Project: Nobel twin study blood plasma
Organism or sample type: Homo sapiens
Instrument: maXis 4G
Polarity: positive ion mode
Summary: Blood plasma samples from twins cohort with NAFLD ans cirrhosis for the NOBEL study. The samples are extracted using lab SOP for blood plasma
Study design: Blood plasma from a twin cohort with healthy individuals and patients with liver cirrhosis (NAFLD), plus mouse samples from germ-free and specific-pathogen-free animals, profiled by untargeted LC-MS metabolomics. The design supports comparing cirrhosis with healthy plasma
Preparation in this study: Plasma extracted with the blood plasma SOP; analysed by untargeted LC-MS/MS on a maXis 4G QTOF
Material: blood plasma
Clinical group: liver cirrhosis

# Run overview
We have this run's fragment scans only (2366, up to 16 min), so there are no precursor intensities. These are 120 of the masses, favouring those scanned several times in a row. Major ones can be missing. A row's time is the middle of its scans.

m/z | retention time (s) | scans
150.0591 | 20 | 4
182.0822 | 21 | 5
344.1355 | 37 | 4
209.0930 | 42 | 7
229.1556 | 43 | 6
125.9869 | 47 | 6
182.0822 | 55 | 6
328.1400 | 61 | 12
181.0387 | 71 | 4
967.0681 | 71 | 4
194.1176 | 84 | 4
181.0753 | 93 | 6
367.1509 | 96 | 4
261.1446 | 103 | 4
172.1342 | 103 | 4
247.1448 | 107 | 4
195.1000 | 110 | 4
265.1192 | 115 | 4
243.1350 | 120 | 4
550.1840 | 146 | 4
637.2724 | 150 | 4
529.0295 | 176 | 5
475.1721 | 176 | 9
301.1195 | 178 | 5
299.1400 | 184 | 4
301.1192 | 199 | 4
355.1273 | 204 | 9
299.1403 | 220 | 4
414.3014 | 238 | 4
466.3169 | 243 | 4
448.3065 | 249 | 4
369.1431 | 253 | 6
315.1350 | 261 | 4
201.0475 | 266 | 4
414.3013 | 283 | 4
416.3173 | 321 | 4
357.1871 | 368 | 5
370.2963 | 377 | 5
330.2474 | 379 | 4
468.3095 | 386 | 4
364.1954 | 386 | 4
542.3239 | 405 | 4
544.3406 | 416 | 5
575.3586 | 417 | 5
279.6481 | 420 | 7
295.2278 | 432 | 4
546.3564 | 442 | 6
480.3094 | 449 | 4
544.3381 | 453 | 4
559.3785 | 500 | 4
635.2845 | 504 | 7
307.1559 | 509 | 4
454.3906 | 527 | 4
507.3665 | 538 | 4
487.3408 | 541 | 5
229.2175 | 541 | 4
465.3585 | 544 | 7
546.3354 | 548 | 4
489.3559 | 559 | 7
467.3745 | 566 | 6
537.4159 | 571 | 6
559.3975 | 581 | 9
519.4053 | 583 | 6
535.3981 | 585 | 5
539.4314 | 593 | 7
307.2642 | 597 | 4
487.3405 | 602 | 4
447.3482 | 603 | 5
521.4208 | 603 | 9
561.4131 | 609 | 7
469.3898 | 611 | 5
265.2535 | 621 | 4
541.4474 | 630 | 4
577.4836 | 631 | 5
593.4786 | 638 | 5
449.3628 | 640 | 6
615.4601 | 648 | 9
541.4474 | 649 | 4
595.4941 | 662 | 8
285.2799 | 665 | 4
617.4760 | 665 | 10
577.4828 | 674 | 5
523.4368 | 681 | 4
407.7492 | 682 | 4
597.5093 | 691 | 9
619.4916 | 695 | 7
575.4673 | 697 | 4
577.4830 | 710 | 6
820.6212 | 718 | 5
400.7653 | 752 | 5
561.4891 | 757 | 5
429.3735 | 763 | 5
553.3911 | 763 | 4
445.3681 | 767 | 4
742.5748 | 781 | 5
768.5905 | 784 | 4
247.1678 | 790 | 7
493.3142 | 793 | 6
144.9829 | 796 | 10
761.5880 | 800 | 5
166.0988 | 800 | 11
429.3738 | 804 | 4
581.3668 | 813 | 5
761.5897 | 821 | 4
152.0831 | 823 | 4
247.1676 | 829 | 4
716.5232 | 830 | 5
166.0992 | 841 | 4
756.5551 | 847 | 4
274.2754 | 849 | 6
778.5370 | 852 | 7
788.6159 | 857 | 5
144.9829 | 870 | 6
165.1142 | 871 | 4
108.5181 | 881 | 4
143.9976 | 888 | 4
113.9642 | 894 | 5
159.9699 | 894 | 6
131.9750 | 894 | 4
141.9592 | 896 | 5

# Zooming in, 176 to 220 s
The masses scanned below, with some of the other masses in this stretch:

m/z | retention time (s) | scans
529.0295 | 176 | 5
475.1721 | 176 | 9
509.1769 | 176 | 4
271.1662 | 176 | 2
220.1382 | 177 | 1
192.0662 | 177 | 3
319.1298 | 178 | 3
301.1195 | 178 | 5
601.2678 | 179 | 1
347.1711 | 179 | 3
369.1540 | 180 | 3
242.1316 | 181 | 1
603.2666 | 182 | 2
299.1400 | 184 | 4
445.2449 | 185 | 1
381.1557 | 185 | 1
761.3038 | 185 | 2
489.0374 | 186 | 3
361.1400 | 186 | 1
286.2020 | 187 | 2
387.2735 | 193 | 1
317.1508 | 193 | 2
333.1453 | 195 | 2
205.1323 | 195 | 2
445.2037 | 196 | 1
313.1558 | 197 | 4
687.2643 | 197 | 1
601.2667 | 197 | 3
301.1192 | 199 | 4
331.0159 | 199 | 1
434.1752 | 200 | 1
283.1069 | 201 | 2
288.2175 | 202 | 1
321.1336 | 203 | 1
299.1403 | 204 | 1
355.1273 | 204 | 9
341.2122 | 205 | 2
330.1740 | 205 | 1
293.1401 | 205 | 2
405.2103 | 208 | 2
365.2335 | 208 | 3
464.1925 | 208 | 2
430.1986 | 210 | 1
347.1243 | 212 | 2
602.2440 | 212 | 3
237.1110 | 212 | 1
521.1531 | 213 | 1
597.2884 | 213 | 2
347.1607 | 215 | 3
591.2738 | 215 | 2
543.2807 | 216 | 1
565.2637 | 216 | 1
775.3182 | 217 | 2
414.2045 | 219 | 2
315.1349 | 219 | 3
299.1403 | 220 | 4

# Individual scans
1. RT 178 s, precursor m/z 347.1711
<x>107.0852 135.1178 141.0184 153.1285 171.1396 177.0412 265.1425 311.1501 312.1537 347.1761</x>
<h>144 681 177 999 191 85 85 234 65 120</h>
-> Ion formula probably C16H27O8+. Estimated probability 0.79.
Assigned peaks: 107.0852 C8H11+ | 135.1178 C10H15+ | 141.0184 C6H5O4+ | 153.1285 C10H17O+ | 171.1396 C10H19O2+ | 177.0412 C6H9O6+ | 311.1501 C16H23O6+ loss of 2 H2O

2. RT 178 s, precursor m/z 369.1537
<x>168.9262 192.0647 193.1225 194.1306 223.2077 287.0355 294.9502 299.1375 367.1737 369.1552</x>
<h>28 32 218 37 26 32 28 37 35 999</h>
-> Ion formula probably C16H26NaO8+. This scan alone may not settle the call. Estimated probability 0.74.
Assigned peaks: 193.1225 C12H17O2+ | 194.1306 C12H18O2+• | 369.1552 precursor

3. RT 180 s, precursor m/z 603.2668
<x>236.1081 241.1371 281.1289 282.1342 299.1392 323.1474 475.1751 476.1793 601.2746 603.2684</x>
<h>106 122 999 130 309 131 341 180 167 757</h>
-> Ion formula probably C33H39N4O5S+. Estimated probability 0.68.
Assigned peaks: 241.1371 C12H21N2OS+ | 323.1474 C21H23OS+ | 603.2684 precursor

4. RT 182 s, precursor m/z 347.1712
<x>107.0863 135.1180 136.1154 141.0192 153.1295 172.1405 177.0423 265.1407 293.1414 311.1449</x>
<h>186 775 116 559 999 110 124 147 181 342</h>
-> Ion formula probably C16H27O8+.

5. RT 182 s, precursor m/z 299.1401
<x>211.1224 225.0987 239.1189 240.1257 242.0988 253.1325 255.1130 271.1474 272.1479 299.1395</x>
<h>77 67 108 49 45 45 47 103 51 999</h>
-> Likely formula C17H18N2O3 ([M+H]+, ion C17H19N2O3+).

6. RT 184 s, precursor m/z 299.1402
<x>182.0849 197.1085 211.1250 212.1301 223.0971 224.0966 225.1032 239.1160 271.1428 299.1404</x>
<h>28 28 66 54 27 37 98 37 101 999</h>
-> Likely formula C17H18N2O3 ([M+H]+, ion C17H19N2O3+).

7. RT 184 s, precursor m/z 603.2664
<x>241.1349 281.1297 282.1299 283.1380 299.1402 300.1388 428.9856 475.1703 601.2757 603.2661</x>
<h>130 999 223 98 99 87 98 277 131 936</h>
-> Ion formula probably C33H39N4O5S+. Estimated probability 0.86. Class: Tetrapyrroles and derivatives.
Assigned peaks: 283.1380 C15H23O3S+ | 475.1703 C27H27N2O4S+ | 603.2661 precursor

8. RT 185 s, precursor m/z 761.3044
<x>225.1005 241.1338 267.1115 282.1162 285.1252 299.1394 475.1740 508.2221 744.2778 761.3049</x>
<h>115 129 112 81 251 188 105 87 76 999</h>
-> Ion formula probably C39H45N4O12+. Estimated probability 0.55. Class: Tetrapyrroles and derivatives.
Assigned peaks: 241.1338 C15H17N2O+ | 282.1162 C20H14N2+• | 285.1252 C16H17N2O3+ | 299.1394 C17H19N2O3+ | 475.1740 C23H27N2O9+ | 508.2221 C25H34NO10+ | 744.2778 C39H42N3O12+ loss of NH3 | 761.3049 precursor
Candidates for C39H44N4O12 [M+H]+, with the chance of each: Bilirubin glucuronide, C=CC1=C(C)C(=Cc2[nH]c(Cc3[nH]c(C=C4NC(=O)C(C)=C4C=C)c(C)c3CCC(=O)O)c(CCC(=O)OC3OC(C(=O)O)C(O)C(O)C3O)c2C)NC1=O (8%) | mono(glucosyluronic acid)bilirubin, C=CC1=C(C)C(=Cc2[nH]c(Cc3[nH]c(C=C4NC(=O)C(C)=C4C=C)c(C)c3CCC(=O)OC3OC(C(=O)O)C(O)C(O)C3O)c(CCC(=O)O)c2C)NC1=O (5%) | not listed (87%)

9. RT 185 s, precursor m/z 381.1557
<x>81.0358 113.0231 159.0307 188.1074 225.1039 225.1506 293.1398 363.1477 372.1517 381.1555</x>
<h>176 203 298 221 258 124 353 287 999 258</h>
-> Precursor loses H2O to 363.1477. Small ions: 113.0231 C5H5O3+.

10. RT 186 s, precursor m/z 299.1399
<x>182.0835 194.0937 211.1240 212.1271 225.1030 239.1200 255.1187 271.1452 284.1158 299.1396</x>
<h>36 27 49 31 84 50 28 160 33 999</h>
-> Likely formula C17H18N2O3 ([M+H]+, ion C17H19N2O3+). Estimated probability 0.75.
Assigned peaks: 194.0937 C11H14O3+• | 211.1240 C14H15N2+ loss of C3H4O3 | 225.1030 C14H13N2O+ loss of C3H6O2 | 239.1200 C15H15N2O+ loss of C2H4O2 | 271.1452 C16H19N2O2+ loss of CO | 284.1158 C16H16N2O3+• | 299.1396 precursor

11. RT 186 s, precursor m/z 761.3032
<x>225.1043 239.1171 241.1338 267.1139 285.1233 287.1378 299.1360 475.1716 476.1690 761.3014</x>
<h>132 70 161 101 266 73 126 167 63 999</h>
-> Likely formula C39H44N4O12 ([M+H]+, ion C39H45N4O12+). Estimated probability 0.76.
Assigned peaks: 225.1043 C14H13N2O+ | 239.1171 C12H17NO4+• | 241.1338 C15H17N2O+ | 267.1139 C16H15N2O2+ | 285.1233 C16H17N2O3+ | 476.1690 C22H26N3O9+ | 761.3014 precursor
Candidates for C39H44N4O12 [M+H]+, with the chance of each: Bilirubin glucuronide, C=CC1=C(C)C(=Cc2[nH]c(Cc3[nH]c(C=C4NC(=O)C(C)=C4C=C)c(C)c3CCC(=O)O)c(CCC(=O)OC3OC(C(=O)O)C(O)C(O)C3O)c2C)NC1=O (19%) | mono(glucosyluronic acid)bilirubin, C=CC1=C(C)C(=Cc2[nH]c(Cc3[nH]c(C=C4NC(=O)C(C)=C4C=C)c(C)c3CCC(=O)OC3OC(C(=O)O)C(O)C(O)C3O)c(CCC(=O)O)c2C)NC1=O (12%) | C=CC1=C(C)C(=CC2=NC(Cc3[nH]c(C=C4NC(=O)C(C)=C4C=C)c(C)c3CCC(=O)OC3OC(C(=O)O)C(O)C(O)C3O)C(CCC(=O)O)=C2C)NC1=O (9%) | C=CC1=C(C)C(=Cc2[nH]c(Cc3[nH]c(C=C4NC(=O)C(C)=C4C=C)c(C)c3CCC(=O)O)c(CCC(=O)OC3C(O)C(O)OC(C(=O)O)C3O)c2C)NC1=O (7%) | C=CC1=C(C)C(=Cc2[nH]c(Cc3[nH]c(C=C4NC(=O)C(C)=C4C=C)c(C)c3CCC(=O)OC3C(O)C(O)OC(C(=O)O)C3O)c(CCC(=O)O)c2C)NC1=O (6%) | not listed (47%)

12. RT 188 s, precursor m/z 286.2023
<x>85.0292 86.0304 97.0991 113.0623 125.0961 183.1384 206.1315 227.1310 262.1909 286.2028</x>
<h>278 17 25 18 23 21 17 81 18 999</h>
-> acylcarnitine; CAR 8:1; C15H27NO4; [M+H]+.
Assigned peaks: 85.0292 C4H5O2+ | 125.0961 C8H13O+ | 183.1384 C11H19O2+ | 286.2028 precursor

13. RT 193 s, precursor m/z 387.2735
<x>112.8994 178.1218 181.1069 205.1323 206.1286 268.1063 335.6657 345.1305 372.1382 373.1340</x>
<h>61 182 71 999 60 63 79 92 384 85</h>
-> Ion formula probably C20H36N4NaO2+. This scan alone may not settle the call. Estimated probability 0.83.
Assigned peaks: 178.1218 C9H17NNaO+ | 181.1069 C6H14N4NaO+ | 205.1323 C10H18N2NaO+

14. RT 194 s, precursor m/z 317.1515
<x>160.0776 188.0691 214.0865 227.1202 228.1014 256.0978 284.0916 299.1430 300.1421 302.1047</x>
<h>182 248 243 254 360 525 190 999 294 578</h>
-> Ion formula probably C17H21N2O4+. This scan alone may not settle the call.

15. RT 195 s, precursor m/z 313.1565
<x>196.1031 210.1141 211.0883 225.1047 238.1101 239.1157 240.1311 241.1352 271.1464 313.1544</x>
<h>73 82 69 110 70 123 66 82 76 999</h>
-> Ion formula probably C18H21N2O3+.

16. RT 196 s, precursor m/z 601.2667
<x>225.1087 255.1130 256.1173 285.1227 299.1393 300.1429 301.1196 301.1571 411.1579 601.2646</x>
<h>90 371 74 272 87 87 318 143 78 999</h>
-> Likely formula C33H36N4O7 ([M+H]+, ion C33H37N4O7+). Estimated probability 0.93. Class: Tetrapyrroles and derivatives.
Assigned peaks: 225.1087 C7H17N2O6+ | 255.1130 C15H15N2O2+ | 285.1227 C13H19NO6+• | 299.1393 C17H19N2O3+ | 300.1429 C12H20N4O5+• | 301.1196 C16H17N2O4+ | 301.1571 C17H21N2O3+ | 411.1579 C22H23N2O6+ | 601.2646 precursor

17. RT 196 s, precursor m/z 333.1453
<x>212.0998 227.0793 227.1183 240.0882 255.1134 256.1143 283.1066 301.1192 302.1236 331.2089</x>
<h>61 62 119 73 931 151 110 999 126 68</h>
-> Likely formula C17H20N2O5 ([M+H]+, ion C17H21N2O5+). Estimated probability 0.97.
Assigned peaks: 227.1183 C14H15N2O+ | 240.0882 C11H14NO5+ loss of C6H7N | 255.1134 C15H15N2O2+ loss of C2H6O3 | 301.1192 C16H17N2O4+ loss of CH4O

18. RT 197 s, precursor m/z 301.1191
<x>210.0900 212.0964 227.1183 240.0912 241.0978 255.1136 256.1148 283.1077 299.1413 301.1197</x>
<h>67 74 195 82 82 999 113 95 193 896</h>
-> Composition C16H17N2O4+; not identified further. Estimated probability 0.95.
Assigned peaks: 227.1183 C14H15N2O+ loss of C2H2O3 | 241.0978 C14H13N2O2+ loss of C2H4O2 | 255.1136 C15H15N2O2+ loss of CH2O2 | 283.1077 C16H15N2O3+ loss of H2O | 301.1197 precursor

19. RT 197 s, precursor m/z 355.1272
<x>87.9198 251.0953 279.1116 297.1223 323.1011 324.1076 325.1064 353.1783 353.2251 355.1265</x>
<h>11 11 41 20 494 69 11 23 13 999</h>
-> Ion formula probably C17H20N2NaO5+. Estimated probability 0.77.
Assigned peaks: 279.1116 C15H16N2NaO2+ loss of C2H4O3 | 297.1223 C15H18N2NaO3+ loss of C2H2O2 | 323.1011 C16H16N2NaO4+ loss of CH4O | 324.1076 C16H17N2NaO4+• | 355.1265 precursor

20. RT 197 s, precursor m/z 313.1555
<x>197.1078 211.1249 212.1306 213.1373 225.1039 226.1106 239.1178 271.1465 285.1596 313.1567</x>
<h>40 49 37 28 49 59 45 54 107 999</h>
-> Likely formula C18H20N2O3 ([M+H]+, ion C18H21N2O3+). This scan alone may not settle the call. Estimated probability 0.75.
Assigned peaks: 197.1078 C13H13N2+ | 211.1249 C14H15N2+ | 212.1306 C14H16N2+• | 225.1039 C14H13N2O+ loss of C4H8O2 | 226.1106 C14H14N2O+• | 239.1178 C15H15N2O+ loss of C3H6O2 | 271.1465 C16H19N2O2+ loss of C2H2O | 285.1596 C17H21N2O2+ loss of CO | 313.1567 precursor

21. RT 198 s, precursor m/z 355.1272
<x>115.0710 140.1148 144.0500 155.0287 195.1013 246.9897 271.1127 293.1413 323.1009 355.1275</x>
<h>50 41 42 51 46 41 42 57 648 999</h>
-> Ion formula probably C17H20N2NaO5+. This scan alone may not settle the call. Estimated probability 0.75.
Assigned peaks: 323.1009 C16H16N2NaO4+ loss of CH4O | 355.1275 precursor

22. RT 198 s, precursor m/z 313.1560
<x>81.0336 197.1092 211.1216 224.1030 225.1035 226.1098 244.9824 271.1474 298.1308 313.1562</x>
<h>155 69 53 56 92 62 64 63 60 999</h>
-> Likely formula C18H20N2O3 ([M+H]+, ion C18H21N2O3+).

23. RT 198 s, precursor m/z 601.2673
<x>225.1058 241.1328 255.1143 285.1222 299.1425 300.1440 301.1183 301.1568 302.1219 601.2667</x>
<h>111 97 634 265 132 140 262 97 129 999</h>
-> Likely formula C33H36N4O7 ([M+H]+, ion C33H37N4O7+). Estimated probability 0.93.
Assigned peaks: 241.1328 C12H19NO4+• | 255.1143 C15H15N2O2+ | 299.1425 C20H17N3+• | 301.1183 C16H17N2O4+ | 301.1568 C17H21N2O3+ | 601.2667 precursor

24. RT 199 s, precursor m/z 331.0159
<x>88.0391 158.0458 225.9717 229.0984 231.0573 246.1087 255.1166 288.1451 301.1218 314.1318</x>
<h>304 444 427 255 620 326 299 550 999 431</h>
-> Small ions: 88.0391 C3H6NO2+.

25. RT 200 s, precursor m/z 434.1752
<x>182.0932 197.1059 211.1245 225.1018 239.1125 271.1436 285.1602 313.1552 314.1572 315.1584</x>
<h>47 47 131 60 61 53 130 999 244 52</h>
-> Formula candidates: C21H28N3O5S+ 0.47.

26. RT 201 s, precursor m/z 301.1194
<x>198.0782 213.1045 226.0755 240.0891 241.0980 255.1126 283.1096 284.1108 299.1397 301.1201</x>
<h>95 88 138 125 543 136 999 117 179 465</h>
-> Composition C16H17N2O4+; not identified further. Estimated probability 1.00.
Assigned peaks: 198.0782 C9H12NO4+ | 213.1045 C13H13N2O+ loss of C3H4O3 | 226.0755 C13H10N2O2+• | 240.0891 C14H12N2O2+• | 241.0980 C14H13N2O2+ loss of C2H4O2 | 255.1126 C15H15N2O2+ loss of CH2O2 | 283.1096 C16H15N2O3+ loss of H2O | 301.1201 precursor

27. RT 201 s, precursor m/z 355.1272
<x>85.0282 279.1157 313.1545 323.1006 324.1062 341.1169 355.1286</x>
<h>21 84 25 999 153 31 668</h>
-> Likely formula C17H20N2O5 ([M+Na]+, ion C17H20N2NaO5+). Estimated probability 0.71.
Assigned peaks: 279.1157 C17H15N2O2+ | 323.1006 C16H16N2NaO4+ loss of CH4O | 355.1286 precursor

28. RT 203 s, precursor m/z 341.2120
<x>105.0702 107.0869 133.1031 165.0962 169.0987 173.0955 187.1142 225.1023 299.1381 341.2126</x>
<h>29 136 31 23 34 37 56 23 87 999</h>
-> Tentatively Canrenoic acid, CC12CCC(=O)C=C1C=CC1C2CCC2(C)C1CCC2(O)CCC(=O)O (C22H30O4, [M+H-H2O]+).

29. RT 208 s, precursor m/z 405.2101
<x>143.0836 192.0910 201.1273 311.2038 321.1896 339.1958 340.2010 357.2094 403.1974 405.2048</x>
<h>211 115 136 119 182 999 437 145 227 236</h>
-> Likely formula C23H32O4S ([M+H]+, ion C23H33O4S+). Estimated probability 0.75.
Assigned peaks: 201.1273 C14H17O+ | 321.1896 C19H29O2S+ loss of C4H4O2 | 339.1958 C22H27O3+ | 357.2094 C22H29O4+ loss of CH4S
Candidates for C23H32O4S [M+H]+, with the chance of each: 6-hydroxy-7-(thiomethyl)spironolactone, CSC1C(O)C2=CC(=O)CCC2(C)C2CCC3(C)C(CCC34CCC(=O)O4)C12 (44%) | CC(=O)SC1CC2=CC(=O)CCC2(C)C2CCC3(C)C(C(C)=O)CC(O)C3C12 (4%) | not listed (52%)

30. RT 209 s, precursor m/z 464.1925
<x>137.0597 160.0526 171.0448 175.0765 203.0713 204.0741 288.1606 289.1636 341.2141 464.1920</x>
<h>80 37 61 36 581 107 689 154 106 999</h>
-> Likely formula C23H29NO9 ([M+H]+, ion C23H30NO9+). Estimated probability 0.94.
Assigned peaks: 137.0597 C8H9O2+ | 171.0448 C11H7O2+ | 175.0765 C11H11O2+ | 203.0713 C12H11O3+ | 288.1606 C17H22NO3+ | 464.1920 precursor
Candidates for C23H29NO9 [M+H]+, with the chance of each: COc1cc(C=CC=CC(=O)N2CCCCC2)ccc1OC1OC(C(=O)O)C(O)C(O)C1O (in silico) (21%) | COc1ccc(C=CC=CC(=O)N2CCCCC2)cc1OC1OC(C(=O)O)C(O)C(O)C1O (in silico) (3%) | not listed (76%)

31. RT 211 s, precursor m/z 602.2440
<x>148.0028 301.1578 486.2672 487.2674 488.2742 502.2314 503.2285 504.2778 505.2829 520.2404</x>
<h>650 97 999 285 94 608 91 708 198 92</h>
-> Level 3: C26H45NO9S2 | [M+Na]+ | CC(CCC(=O)NCCS(=O)(=O)O)C1CCC2C3CCC4CC(OS(=O)(=O)O)CCC4(C)C3CC(O)C12C or isomer Ambiguous: CC(CCC(=O)NCCS(=O)(=O)O)C1CCC2C3C(O)CC4CC(OS(=O)(=O)O)CCC4(C)C3CCC12C fits too.
Assigned peaks: 504.2778 C26H43NNaO5S+ loss of H2O4S

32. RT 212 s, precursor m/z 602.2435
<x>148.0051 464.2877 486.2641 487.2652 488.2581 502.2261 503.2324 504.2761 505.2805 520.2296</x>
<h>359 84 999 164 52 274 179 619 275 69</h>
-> taurodeoxycholic acid 3-sulfate, CC(CCC(=O)NCCS(=O)(=O)O)C1CCC2C3CCC4CC(OS(=O)(=O)O)CCC4(C)C3CC(O)C12C or a close isomer (C26H45NO9S2, [M+Na]+). Estimated probability 0.94.
Assigned peaks: 148.0051 C2H7NNaO3S+ | 504.2761 C26H43NNaO5S+ loss of H2O4S
Candidates for C26H45NO9S2 [M+Na]+, with the chance of each: taurodeoxycholic acid 3-sulfate, CC(CCC(=O)NCCS(=O)(=O)O)C1CCC2C3CCC4CC(OS(=O)(=O)O)CCC4(C)C3CC(O)C12C (34%) | Taurochenodeoxycholic acid 3-sulfate, CC(CCC(=O)NCCS(=O)(=O)O)C1CCC2C3C(O)CC4CC(OS(=O)(=O)O)CCC4(C)C3CCC12C (8%) | Taurochenodeoxycholic acid 7-sulfate, CC(CCC(=O)NCCS(=O)(=O)O)C1CCC2C3C(OS(=O)(=O)O)CC4CC(O)CCC4(C)C3CCC12C (5%) | not listed (53%)

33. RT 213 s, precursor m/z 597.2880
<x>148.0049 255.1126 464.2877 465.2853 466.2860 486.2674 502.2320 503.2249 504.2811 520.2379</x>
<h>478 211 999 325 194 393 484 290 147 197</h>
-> Comes out with scan 32, and together they fit one molecule, C26H45NO9S2, as [M+Na]+ there and [M+NH4]+ here. taurodeoxycholic acid 3-sulfate, CC(CCC(=O)NCCS(=O)(=O)O)C1CCC2C3CCC4CC(OS(=O)(=O)O)CCC4(C)C3CC(O)C12C or a close isomer (C26H45NO9S2, [M+NH4]+). Estimated probability 0.92. Class: Steroids and steroid derivatives. This ion alone may not settle the call.
Assigned peaks: 466.2860 C22H44NO7S+ | 502.2320 C24H40NO6S2+ | 503.2249 C23H39N2O6S2+ | 504.2811 C25H46NO5S2+ loss of CH3NO4

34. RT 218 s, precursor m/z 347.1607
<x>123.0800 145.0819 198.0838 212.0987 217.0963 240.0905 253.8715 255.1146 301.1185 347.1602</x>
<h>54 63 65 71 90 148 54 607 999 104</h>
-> Likely formula C18H22N2O5 ([M+H]+, ion C18H23N2O5+). Estimated probability 0.80.
Assigned peaks: 240.0905 C14H12N2O2+• | 255.1146 C15H15N2O2+ loss of C3H8O3 | 301.1185 C16H17N2O4+ loss of C2H6O | 347.1602 precursor

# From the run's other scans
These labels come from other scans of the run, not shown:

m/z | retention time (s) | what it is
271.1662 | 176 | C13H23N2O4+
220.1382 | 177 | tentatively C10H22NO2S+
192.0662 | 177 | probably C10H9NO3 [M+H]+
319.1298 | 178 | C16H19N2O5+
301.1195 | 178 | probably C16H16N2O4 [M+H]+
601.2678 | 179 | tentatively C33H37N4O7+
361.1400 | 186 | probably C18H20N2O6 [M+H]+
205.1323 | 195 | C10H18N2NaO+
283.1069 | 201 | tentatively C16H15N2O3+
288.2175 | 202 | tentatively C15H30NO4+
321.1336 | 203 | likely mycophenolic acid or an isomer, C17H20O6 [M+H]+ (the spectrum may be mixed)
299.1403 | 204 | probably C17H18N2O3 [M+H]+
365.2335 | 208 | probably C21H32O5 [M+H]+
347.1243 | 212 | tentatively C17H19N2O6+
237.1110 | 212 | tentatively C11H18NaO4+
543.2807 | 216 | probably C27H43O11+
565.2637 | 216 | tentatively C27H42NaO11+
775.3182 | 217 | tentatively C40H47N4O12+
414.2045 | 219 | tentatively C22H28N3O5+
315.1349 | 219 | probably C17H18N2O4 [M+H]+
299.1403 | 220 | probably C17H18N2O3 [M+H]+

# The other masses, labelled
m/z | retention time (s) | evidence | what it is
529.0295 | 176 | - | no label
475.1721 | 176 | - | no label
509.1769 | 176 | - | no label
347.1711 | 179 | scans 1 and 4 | tentatively C16H27O8+
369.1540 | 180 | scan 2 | tentatively C16H26NaO8+
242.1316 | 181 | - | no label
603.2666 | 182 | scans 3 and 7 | tentatively C33H39N4O5S+
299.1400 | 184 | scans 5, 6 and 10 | probably C17H18N2O3 [M+H]+
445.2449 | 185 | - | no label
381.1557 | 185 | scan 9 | no label
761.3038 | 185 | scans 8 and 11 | probably C39H44N4O12 [M+H]+
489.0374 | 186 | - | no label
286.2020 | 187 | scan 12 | CAR 8:1, C15H27NO4 [M+H]+
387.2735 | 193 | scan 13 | tentatively C20H36N4NaO2+
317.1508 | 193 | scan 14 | tentatively C17H21N2O4+
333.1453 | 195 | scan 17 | probably C17H20N2O5 [M+H]+
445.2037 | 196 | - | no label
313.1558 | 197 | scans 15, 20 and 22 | probably C18H20N2O3 [M+H]+
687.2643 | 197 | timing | probably [2M+Na]+ of the molecule that gives 333.1453 (C17H20N2O5)
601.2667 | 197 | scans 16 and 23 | probably C33H36N4O7 [M+H]+
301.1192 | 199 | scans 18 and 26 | C16H17N2O4+
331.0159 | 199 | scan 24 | no label
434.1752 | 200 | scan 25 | no label
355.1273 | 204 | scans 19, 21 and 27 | probably C17H20N2O5 [M+Na]+
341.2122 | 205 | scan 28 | tentatively Canrenoic acid, C22H30O4 [M+H-H2O]+
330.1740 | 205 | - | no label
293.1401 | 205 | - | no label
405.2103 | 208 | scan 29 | probably C23H32O4S [M+H]+
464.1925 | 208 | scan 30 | probably C23H29NO9 [M+H]+
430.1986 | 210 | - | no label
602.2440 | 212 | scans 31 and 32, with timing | probably [M+Na]+ of the molecule that gives 597.2884 (likely taurodeoxycholic acid 3-sulfate or an isomer)
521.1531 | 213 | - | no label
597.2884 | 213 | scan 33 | likely taurodeoxycholic acid 3-sulfate or an isomer, C26H45NO9S2 [M+NH4]+
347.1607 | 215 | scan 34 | probably C18H22N2O5 [M+H]+
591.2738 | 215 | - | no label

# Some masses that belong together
- At 195 s, 2 masses probably come from one molecule, C17H20N2O5: 333.1453 [M+H]+ and 687.2643 [2M+Na]+.
- At 213 s, 2 masses probably come from one molecule, likely taurodeoxycholic acid 3-sulfate or an isomer (C26H45NO9S2): 597.2884 [M+NH4]+ and 602.2440 [M+Na]+.